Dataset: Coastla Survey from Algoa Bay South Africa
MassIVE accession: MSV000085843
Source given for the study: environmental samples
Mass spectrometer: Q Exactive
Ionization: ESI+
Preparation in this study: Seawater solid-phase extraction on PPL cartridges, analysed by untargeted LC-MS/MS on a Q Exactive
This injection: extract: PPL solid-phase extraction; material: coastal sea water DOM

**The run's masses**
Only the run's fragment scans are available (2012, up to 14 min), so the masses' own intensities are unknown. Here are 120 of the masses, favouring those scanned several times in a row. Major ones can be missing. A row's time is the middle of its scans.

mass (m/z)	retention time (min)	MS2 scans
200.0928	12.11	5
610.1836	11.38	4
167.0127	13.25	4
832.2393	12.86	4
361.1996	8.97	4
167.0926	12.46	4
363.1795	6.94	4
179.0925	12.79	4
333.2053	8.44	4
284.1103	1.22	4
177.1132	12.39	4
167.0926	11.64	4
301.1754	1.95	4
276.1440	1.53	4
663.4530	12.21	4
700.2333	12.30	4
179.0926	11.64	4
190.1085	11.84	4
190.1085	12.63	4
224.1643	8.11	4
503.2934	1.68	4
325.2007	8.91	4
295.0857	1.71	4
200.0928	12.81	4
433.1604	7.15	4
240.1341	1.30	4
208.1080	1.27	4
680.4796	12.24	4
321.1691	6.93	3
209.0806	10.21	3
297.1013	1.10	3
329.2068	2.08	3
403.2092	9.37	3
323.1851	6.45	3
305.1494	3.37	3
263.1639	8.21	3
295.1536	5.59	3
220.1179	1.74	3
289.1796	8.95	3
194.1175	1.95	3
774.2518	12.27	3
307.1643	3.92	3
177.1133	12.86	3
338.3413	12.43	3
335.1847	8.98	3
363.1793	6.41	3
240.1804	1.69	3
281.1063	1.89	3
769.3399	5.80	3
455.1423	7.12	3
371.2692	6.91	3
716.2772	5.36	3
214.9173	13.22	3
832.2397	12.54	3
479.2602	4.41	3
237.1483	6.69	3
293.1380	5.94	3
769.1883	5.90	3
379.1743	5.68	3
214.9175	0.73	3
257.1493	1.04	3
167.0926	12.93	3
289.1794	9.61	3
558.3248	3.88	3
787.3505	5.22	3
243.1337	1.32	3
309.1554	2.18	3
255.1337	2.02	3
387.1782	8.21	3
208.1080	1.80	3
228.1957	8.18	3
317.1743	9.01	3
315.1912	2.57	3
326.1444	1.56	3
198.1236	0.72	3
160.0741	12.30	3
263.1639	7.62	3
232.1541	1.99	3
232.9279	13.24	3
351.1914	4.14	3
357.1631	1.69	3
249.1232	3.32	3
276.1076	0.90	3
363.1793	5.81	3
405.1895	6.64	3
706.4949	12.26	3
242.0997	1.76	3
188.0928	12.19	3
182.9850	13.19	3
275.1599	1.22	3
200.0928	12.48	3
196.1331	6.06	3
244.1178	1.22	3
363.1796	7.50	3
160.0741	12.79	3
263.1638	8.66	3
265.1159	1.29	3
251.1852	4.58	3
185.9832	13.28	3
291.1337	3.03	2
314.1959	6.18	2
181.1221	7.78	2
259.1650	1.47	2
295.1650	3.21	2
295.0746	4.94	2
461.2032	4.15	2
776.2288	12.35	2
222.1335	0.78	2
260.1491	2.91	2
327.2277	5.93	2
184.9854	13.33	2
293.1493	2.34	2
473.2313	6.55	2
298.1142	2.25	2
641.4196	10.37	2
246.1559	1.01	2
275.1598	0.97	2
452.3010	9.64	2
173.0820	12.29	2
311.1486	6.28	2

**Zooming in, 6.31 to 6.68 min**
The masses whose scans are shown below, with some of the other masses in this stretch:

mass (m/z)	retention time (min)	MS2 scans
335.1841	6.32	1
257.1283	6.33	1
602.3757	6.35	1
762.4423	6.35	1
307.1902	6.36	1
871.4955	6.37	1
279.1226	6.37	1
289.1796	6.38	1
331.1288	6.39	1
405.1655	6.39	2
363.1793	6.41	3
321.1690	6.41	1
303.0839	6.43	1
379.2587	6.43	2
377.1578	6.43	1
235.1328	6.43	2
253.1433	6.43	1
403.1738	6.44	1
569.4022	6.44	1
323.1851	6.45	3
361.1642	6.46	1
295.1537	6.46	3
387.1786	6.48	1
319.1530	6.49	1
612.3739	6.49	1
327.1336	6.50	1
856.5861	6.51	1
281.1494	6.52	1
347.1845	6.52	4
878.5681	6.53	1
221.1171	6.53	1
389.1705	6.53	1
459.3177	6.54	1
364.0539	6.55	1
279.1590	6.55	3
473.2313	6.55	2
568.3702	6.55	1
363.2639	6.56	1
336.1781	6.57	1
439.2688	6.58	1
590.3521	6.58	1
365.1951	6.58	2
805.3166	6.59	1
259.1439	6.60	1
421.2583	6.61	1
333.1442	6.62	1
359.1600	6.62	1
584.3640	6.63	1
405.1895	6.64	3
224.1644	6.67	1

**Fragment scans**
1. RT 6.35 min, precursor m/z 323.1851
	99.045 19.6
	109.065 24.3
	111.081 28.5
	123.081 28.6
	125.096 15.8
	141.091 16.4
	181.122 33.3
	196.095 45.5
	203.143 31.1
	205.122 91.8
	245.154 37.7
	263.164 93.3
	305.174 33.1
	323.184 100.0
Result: Neutral losses: H2O to 305.174, C2H4O2 to 263.164. Fragments with one fitting formula: 141.091 C8H13O2+, 125.096 C8H13O+, 123.081 C8H11O+, 111.081 C7H11O+, 109.065 C7H9O+, 99.045 C5H7O2+.

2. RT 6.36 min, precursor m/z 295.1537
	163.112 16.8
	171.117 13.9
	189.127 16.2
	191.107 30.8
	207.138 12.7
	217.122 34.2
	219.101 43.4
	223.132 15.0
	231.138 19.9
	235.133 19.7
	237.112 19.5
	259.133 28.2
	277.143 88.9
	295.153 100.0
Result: Ion C16H23O5+, likely [M+H]+ of C16H22O5; structure open. Confidence 0.84.
Ranked candidates for C16H22O5 [M+H]+: 0.15 CC1CCC2C3(CC3)C(=O)OC3OC4(C)CCC1C32OO4; 0.13 CC=C1C(=O)OC2OC3(C)CCC4C(C)CCC1C24OO3; 0.11 C=C1C(=O)OC2OC3(C)CCC4C(C)CCC1(C)C24OO3; 0.10 CC1=C(C=O)OC2OC3(C)CCC4C(C)CCC1C24OO3; 0.51 none of these
Fragment ions: 163.112 = C11H15O+; 171.117 = C13H15+; 189.127 = C13H17O+; 191.107 = C12H15O2+; 207.138 = C13H19O2+; 217.122 = C14H17O2+; 219.101 = C13H15O3+; 231.138 = C15H19O2+; 235.133 = C14H19O3+; 259.133 = C16H19O3+; 277.143 = C16H21O4+; 295.153 = C16H23O5+ precursor

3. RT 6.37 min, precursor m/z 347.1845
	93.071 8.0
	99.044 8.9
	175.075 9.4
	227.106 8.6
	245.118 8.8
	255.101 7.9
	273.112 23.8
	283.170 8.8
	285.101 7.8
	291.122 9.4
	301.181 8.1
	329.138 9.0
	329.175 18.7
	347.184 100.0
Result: The ion is C20H27O5+. Confidence 0.99.
Fragment ions: 93.071 = C7H9+; 99.044 = C5H7O2+; 175.075 = C11H11O2+; 245.118 = C15H17O3+; 283.170 = C19H23O2+; 301.181 = C19H25O3+; 329.175 = C20H25O4+; 347.184 = C20H27O5+ precursor

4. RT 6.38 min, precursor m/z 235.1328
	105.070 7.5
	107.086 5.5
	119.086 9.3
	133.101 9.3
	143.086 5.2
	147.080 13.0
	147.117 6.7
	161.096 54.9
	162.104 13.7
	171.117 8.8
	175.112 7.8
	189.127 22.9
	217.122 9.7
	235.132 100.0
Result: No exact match. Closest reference: Eremofortin B, CC(C)=C1CC2(C)C(=CC1=O)C1OC1C(O)C2C ([M+H]+ 249.1485), shifted by -14.0157 (-CH2). 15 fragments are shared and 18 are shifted. That gives C14H18O3 ([M+H]+). The link is tentative.
Fragment ions: 105.070 = C8H9+; 107.086 = C8H11+; 119.086 = C9H11+; 133.101 = C10H13+; 143.086 = C11H11+; 147.080 = C10H11O+; 147.117 = C11H15+; 161.096 = C11H13O+; 171.117 = C13H15+; 175.112 = C12H15O+; 189.127 = C13H17O+; 217.122 = C14H17O2+; 235.132 = C14H19O3+ precursor

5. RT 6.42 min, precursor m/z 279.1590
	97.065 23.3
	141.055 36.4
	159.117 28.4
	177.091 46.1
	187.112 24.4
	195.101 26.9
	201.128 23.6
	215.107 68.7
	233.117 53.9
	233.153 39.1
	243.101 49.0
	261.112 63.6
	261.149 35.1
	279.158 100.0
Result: The ion is C16H23O4+. Confidence 1.00.
Fragment ions: 97.065 = C6H9O+; 141.055 = C7H9O3+; 159.117 = C12H15+; 177.091 = C11H13O2+; 187.112 = C13H15O+; 195.101 = C11H15O3+; 201.128 = C14H17O+; 215.107 = C14H15O2+; 233.117 = C14H17O3+; 233.153 = C15H21O2+; 261.149 = C16H21O3+; 279.158 = C16H23O4+ precursor

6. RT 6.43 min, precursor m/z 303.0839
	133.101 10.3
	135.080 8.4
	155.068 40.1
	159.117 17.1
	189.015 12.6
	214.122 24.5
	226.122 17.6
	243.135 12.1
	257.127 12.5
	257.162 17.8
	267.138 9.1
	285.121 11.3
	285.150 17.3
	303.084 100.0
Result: Ion formula probably C14H16NaO6+. Confidence 0.85.
Fragment ions: 133.101 = C10H13+; 135.080 = C9H11O+; 155.068 = C6H12NaO3+; 303.084 = C14H16NaO6+ precursor

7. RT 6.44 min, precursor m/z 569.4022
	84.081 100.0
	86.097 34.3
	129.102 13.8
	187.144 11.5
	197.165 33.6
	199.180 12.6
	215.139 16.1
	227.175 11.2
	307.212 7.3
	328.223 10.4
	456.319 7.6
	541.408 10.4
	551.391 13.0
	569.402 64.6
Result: Ion C28H53N6O6+, likely [M+H]+ of C28H52N6O6; structure open. Confidence 0.99.
Fragment ions: 84.081 = C5H10N+; 86.097 = C5H12N+; 129.102 = C6H13N2O+; 187.144 = C9H19N2O2+; 197.165 = C11H21N2O+; 199.180 = C11H23N2O+; 215.139 = C10H19N2O3+; 227.175 = C12H23N2O2+; 307.212 = C15H31O6+; 328.223 = C16H30N3O4+; 456.319 = C22H42N5O5+; 541.408 = C27H53N6O5+; 551.391 = C28H51N6O5+; 569.402 = C28H53N6O6+ precursor

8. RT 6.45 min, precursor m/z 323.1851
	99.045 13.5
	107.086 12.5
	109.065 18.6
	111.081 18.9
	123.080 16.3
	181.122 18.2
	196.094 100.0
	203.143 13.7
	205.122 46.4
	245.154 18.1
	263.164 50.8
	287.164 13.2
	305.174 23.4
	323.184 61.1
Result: Neutral losses: 2 H2O to 287.164, C2H4O2 to 263.164. Fragments with one fitting formula: 123.080 C8H11O+, 111.081 C7H11O+, 109.065 C7H9O+, 107.086 C8H11+, 99.045 C5H7O2+.

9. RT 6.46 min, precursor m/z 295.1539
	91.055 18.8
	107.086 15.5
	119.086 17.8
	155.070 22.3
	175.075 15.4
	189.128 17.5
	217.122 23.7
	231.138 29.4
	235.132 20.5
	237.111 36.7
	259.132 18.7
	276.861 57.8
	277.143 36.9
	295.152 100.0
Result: Neutral losses: H2O to 277.143, CH2O2 + H2O to 231.138. Fragments with one fitting formula: 155.070 C8H11O3+, 119.086 C9H11+, 107.086 C8H11+, 91.055 C7H7+.

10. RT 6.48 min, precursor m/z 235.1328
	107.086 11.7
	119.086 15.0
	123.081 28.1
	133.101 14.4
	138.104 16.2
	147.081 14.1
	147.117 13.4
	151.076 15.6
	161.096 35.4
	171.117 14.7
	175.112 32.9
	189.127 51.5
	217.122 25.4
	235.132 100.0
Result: The ion is C14H19O3+. Confidence 1.00.
Fragment ions: 107.086 = C8H11+; 119.086 = C9H11+; 123.081 = C8H11O+; 133.101 = C10H13+; 147.081 = C10H11O+; 147.117 = C11H15+; 151.076 = C9H11O2+; 161.096 = C11H13O+; 171.117 = C13H15+; 175.112 = C12H15O+; 189.127 = C13H17O+; 217.122 = C14H17O2+; 235.132 = C14H19O3+ precursor

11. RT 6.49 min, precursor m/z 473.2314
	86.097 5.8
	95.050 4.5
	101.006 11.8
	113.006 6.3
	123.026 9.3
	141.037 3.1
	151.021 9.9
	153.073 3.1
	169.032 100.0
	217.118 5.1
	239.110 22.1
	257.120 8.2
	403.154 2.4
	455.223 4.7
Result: Ion formula probably C22H37N2O7S+. Confidence 0.65.
Fragment ions: 86.097 = C5H12N+; 95.050 = C6H7O+; 101.006 = C4H5OS+; 113.006 = C5H5OS+; 123.026 = C7H7S+; 151.021 = C8H7OS+; 169.032 = C8H9O2S+; 217.118 = C9H17N2O4+; 239.110 = C13H19O2S+; 455.223 = C22H35N2O6S+

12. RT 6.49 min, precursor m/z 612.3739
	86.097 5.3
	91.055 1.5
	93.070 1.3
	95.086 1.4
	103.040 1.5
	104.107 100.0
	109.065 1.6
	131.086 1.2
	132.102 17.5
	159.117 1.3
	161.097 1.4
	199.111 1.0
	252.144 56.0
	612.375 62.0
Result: Fragments with one fitting formula: 132.102 C6H14NO2+, 104.107 C5H14NO+, 86.097 C5H12N+. Formula candidates: C32H54NO10+, score 0.85.

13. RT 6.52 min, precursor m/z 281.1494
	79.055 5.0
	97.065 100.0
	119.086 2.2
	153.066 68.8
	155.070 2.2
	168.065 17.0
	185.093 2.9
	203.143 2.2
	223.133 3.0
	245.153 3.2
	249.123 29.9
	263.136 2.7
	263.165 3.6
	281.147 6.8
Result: Ion formula probably C14H21N2O4+. Confidence 0.60.
Fragment ions: 79.055 = C6H7+; 97.065 = C6H9O+; 153.066 = C7H9N2O2+; 168.065 = C8H10NO3+; 249.123 = C13H17N2O3+; 281.147 = C14H21N2O4+ precursor

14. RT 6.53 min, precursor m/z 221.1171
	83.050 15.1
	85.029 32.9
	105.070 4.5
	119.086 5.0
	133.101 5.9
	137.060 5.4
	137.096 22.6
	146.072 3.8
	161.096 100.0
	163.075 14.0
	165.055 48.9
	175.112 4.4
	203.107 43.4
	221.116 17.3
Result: The ion is C13H17O3+. Confidence 1.00.
Fragment ions: 83.050 = C5H7O+; 85.029 = C4H5O2+; 105.070 = C8H9+; 119.086 = C9H11+; 133.101 = C10H13+; 137.060 = C8H9O2+; 137.096 = C9H13O+; 161.096 = C11H13O+; 163.075 = C10H11O2+; 165.055 = C9H9O3+; 175.112 = C12H15O+; 203.107 = C13H15O2+; 221.116 = C13H17O3+ precursor

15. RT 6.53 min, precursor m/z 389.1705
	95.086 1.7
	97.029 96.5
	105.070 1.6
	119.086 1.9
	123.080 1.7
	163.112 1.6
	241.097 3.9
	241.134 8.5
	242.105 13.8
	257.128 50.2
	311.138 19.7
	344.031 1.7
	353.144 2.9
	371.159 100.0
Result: Ion C20H25N2O6+, likely [M+H]+ of C20H24N2O6; structure open. Confidence 0.74.
Fragment ions: 97.029 = C5H5O2+; 241.134 = C15H17N2O+; 242.105 = C14H14N2O2+•; 257.128 = C15H17N2O2+

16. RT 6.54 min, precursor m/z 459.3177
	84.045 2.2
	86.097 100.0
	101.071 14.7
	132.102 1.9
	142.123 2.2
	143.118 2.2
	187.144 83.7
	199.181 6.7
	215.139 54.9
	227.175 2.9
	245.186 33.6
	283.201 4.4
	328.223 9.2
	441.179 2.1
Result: Ion C22H43N4O6+, likely [M+H]+ of C22H42N4O6; structure open. Confidence 1.00.
Fragment ions: 86.097 = C5H12N+; 101.071 = C4H9N2O+; 187.144 = C9H19N2O2+; 199.181 = C11H23N2O+; 215.139 = C10H19N2O3+; 245.186 = C12H25N2O3+; 328.223 = C16H30N3O4+

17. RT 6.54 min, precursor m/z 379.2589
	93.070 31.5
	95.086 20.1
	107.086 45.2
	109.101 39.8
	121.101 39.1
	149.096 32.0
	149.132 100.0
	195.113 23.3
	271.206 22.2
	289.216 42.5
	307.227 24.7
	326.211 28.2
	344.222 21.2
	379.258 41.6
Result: The ion is C21H35N2O4+. Confidence 0.96.
Fragment ions: 93.070 = C7H9+; 95.086 = C7H11+; 107.086 = C8H11+; 109.101 = C8H13+; 121.101 = C9H13+; 149.096 = C10H13O+; 149.132 = C11H17+; 195.113 = C10H15N2O2+; 271.206 = C19H27O+; 289.216 = C19H29O2+; 307.227 = C19H31O3+; 326.211 = C21H28NO2+; 344.222 = C21H30NO3+; 379.258 = C21H35N2O4+ precursor

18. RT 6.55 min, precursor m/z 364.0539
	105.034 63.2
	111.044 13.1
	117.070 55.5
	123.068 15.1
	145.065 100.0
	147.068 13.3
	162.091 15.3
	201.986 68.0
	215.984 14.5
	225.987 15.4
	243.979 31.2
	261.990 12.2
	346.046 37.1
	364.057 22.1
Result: Ion C17H19BrNO3+, likely [M+H]+ of C17H18BrNO3; structure open. Confidence 0.82.
Fragment ions: 105.034 = C7H5O+; 111.044 = C6H7O2+; 117.070 = C9H9+; 123.068 = C7H9NO+•; 145.065 = C10H9O+; 162.091 = C10H12NO+; 201.986 = C7H9BrNO+; 225.987 = C9H9BrNO+; 364.057 = C17H19BrNO3+ precursor

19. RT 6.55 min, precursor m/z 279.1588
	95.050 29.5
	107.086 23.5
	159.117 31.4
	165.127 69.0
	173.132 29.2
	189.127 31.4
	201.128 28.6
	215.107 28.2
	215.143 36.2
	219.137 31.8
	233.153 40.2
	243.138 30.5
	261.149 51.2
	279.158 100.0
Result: The ion is C16H23O4+. Confidence 0.99.
Fragment ions: 95.050 = C6H7O+; 107.086 = C8H11+; 159.117 = C12H15+; 165.127 = C11H17O+; 173.132 = C13H17+; 189.127 = C13H17O+; 201.128 = C14H17O+; 215.107 = C14H15O2+; 215.143 = C15H19O+; 233.153 = C15H21O2+; 243.138 = C16H19O2+; 261.149 = C16H21O3+; 279.158 = C16H23O4+ precursor

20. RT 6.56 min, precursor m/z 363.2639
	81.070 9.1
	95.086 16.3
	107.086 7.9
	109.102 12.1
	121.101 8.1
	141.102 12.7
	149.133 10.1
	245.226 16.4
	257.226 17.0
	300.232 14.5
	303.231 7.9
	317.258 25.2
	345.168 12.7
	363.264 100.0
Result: Ion C21H35N2O3+, likely [M+H]+ of C21H34N2O3; structure open. Confidence 0.84.
Ranked candidates for C21H34N2O3 [M+H]+: 0.13 CC1(C(=O)O)CCCC2(C)C3CCC4CC3(CCC12)CC4CNC(N)=O (in silico); 0.87 none of these
Fragment ions: 81.070 = C6H9+; 95.086 = C7H11+; 107.086 = C8H11+; 109.102 = C8H13+; 121.101 = C9H13+; 141.102 = C7H13N2O+; 149.133 = C11H17+; 245.226 = C18H29+; 257.226 = C19H29+; 300.232 = C20H30NO+; 317.258 = C20H33N2O+; 363.264 = C21H35N2O3+ precursor

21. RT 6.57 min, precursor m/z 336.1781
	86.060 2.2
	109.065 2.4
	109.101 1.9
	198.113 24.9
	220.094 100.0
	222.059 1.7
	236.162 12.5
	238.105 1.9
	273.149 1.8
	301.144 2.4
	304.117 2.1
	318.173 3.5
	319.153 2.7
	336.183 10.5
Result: Formula candidates: C16H27NNaO5+, score 0.10.

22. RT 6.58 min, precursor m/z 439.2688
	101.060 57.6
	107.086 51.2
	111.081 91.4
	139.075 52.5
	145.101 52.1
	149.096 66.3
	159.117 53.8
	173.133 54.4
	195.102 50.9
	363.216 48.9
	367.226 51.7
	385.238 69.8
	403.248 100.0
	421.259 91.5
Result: The ion is C24H39O7+. Confidence 0.99.
Fragment ions: 101.060 = C5H9O2+; 107.086 = C8H11+; 111.081 = C7H11O+; 139.075 = C8H11O2+; 145.101 = C11H13+; 149.096 = C10H13O+; 159.117 = C12H15+; 173.133 = C13H17+; 195.102 = C11H15O3+; 363.216 = C21H31O5+; 367.226 = C24H31O3+; 385.238 = C24H33O4+; 403.248 = C24H35O5+; 421.259 = C24H37O6+

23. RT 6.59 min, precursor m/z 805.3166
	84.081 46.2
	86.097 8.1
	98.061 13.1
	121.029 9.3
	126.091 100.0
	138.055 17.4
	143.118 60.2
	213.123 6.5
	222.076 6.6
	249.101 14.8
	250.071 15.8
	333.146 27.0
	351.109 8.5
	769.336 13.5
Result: Fragments with one fitting formula: 143.118 C7H15N2O+, 138.055 C7H8NO2+, 126.091 C7H12NO+, 98.061 C5H8NO+, 86.097 C5H12N+, 84.081 C5H10N+.

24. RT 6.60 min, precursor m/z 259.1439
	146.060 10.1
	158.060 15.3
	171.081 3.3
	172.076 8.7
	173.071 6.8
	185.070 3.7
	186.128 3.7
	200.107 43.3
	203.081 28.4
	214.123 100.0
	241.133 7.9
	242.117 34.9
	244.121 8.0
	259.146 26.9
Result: Ion C15H19N2O2+, likely [M+H]+ of C15H18N2O2; structure open. Confidence 0.80.
Fragment ions: 146.060 = C9H8NO+; 158.060 = C10H8NO+; 172.076 = C11H10NO+; 173.071 = C10H9N2O+; 200.107 = C13H14NO+; 203.081 = C11H11N2O2+; 214.123 = C14H16NO+; 242.117 = C15H16NO2+; 259.146 = C15H19N2O2+ precursor

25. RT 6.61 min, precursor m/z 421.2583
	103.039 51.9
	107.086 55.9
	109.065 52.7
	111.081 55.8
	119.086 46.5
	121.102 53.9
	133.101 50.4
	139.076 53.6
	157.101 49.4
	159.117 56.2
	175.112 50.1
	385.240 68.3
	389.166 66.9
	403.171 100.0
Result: Ion formula probably C24H37O6+. Confidence 0.84.
Fragment ions: 103.039 = C4H7O3+; 107.086 = C8H11+; 109.065 = C7H9O+; 111.081 = C7H11O+; 119.086 = C9H11+; 121.102 = C9H13+; 133.101 = C10H13+; 139.076 = C8H11O2+; 157.101 = C12H13+; 159.117 = C12H15+; 175.112 = C12H15O+; 385.240 = C24H33O4+

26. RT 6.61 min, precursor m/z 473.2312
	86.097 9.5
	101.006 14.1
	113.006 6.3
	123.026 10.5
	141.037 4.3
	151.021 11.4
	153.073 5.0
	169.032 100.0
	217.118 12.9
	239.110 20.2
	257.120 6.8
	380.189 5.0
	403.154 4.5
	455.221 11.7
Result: Ion formula probably C22H37N2O7S+. Confidence 0.65.
Fragment ions: 86.097 = C5H12N+; 101.006 = C4H5OS+; 113.006 = C5H5OS+; 123.026 = C7H7S+; 141.037 = C7H9OS+; 151.021 = C8H7OS+; 153.073 = C9H13S+; 169.032 = C8H9O2S+; 217.118 = C9H17N2O4+; 239.110 = C13H19O2S+; 380.189 = C20H30NO4S+; 403.154 = C17H27N2O7S+; 455.221 = C22H35N2O6S+

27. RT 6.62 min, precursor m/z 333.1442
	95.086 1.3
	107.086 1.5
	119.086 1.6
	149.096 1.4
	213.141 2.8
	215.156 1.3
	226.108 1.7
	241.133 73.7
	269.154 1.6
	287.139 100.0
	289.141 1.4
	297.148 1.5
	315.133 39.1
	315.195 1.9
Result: Ion formula probably C17H21N2O5+. Confidence 0.84.
Fragment ions: 241.133 = C15H17N2O+; 287.139 = C16H19N2O3+

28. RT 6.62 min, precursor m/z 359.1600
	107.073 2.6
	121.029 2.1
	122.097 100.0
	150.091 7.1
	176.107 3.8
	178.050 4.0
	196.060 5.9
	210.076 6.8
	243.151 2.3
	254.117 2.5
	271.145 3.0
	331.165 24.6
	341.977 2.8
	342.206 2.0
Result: Ion formula probably C19H23N2O5+. Confidence 0.65.
Fragment ions: 122.097 = C8H12N+; 150.091 = C9H12NO+; 178.050 = C9H8NO3+; 196.060 = C9H10NO4+; 210.076 = C10H12NO4+; 331.165 = C18H23N2O4+

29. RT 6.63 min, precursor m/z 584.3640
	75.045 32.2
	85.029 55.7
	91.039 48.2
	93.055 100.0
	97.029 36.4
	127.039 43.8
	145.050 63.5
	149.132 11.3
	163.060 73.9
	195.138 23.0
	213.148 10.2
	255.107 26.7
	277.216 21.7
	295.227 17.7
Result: Ion C27H54NO12+, likely [M+NH4]+ of C27H50O12; structure open. Confidence 0.98.
Fragment ions: 75.045 = C3H7O2+; 85.029 = C4H5O2+; 91.039 = C3H7O3+; 93.055 = C3H9O3+; 97.029 = C5H5O2+; 127.039 = C6H7O3+; 145.050 = C6H9O4+; 149.132 = C11H17+; 163.060 = C6H11O5+; 195.138 = C12H19O2+; 213.148 = C12H21O3+; 255.107 = C9H19O8+; 277.216 = C18H29O2+; 295.227 = C18H31O3+

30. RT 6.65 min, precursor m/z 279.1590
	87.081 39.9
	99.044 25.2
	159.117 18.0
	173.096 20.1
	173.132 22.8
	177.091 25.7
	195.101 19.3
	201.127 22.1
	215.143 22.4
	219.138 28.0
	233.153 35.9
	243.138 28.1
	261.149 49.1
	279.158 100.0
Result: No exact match. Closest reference: artemisinin, CC1CCC2C(C)C(=O)OC3OC4(C)CCC1C32OO4 ([M+H-H2O]+ 265.1434), shifted by +14.0157 (+CH2). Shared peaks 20, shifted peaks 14. That gives C16H23O4+. Treat the relationship as a lead only.
Fragment ions: 99.044 = C5H7O2+; 159.117 = C12H15+; 173.096 = C12H13O+; 173.132 = C13H17+; 177.091 = C11H13O2+; 201.127 = C14H17O+; 215.143 = C15H19O+; 219.138 = C14H19O2+; 233.153 = C15H21O2+; 243.138 = C16H19O2+; 261.149 = C16H21O3+; 279.158 = C16H23O4+ precursor

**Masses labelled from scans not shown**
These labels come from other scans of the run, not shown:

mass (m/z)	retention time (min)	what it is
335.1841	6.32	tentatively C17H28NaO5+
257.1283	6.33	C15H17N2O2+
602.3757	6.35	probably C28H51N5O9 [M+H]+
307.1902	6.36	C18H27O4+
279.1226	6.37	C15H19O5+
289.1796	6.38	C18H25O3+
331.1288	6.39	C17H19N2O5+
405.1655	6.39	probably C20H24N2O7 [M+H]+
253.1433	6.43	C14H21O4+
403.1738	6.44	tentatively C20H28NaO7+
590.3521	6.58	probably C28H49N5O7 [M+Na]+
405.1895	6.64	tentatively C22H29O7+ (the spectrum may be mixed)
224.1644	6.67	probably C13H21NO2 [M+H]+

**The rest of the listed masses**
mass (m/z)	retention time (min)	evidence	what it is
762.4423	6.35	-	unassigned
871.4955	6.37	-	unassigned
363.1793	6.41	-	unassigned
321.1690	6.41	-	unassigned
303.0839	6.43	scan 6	tentatively C14H16NaO6+
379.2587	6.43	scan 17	C21H35N2O4+
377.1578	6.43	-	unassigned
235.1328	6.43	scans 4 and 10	probably C14H18O3 [M+H]+
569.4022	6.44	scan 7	probably C28H52N6O6 [M+H]+
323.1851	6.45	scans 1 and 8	unassigned
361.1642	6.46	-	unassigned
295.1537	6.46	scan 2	probably C16H22O5 [M+H]+
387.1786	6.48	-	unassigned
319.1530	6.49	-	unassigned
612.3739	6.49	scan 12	unassigned
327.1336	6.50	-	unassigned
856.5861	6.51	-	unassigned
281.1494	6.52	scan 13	tentatively C14H21N2O4+
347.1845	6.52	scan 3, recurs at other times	C20H27O5+ (perhaps background, or a peak's tail)
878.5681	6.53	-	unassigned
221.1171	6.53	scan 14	C13H17O3+
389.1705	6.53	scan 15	probably C20H24N2O6 [M+H]+
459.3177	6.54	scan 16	probably C22H42N4O6 [M+H]+
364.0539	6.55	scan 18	probably C17H18BrNO3 [M+H]+
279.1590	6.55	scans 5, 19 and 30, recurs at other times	C16H23O4+ (perhaps background, or a peak's tail)
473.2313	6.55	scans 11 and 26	tentatively C22H37N2O7S+
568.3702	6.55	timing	probably [M+H]+ of the molecule that gives 590.3521 (C28H49N5O7)
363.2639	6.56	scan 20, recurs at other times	probably C21H34N2O3 [M+H]+ (perhaps background, or a peak's tail)
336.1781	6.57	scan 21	unassigned
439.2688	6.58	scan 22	C24H39O7+
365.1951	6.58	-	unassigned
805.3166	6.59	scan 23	unassigned
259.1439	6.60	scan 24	probably C15H18N2O2 [M+H]+
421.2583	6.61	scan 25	tentatively C24H37O6+
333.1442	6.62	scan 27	tentatively C17H21N2O5+
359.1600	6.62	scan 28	tentatively C19H23N2O5+
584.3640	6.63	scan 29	probably C27H50O12 [M+NH4]+

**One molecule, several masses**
- At 6.58 min, 2 masses probably come from one molecule, C28H49N5O7: 590.3521 [M+Na]+ and 568.3702 [M+H]+.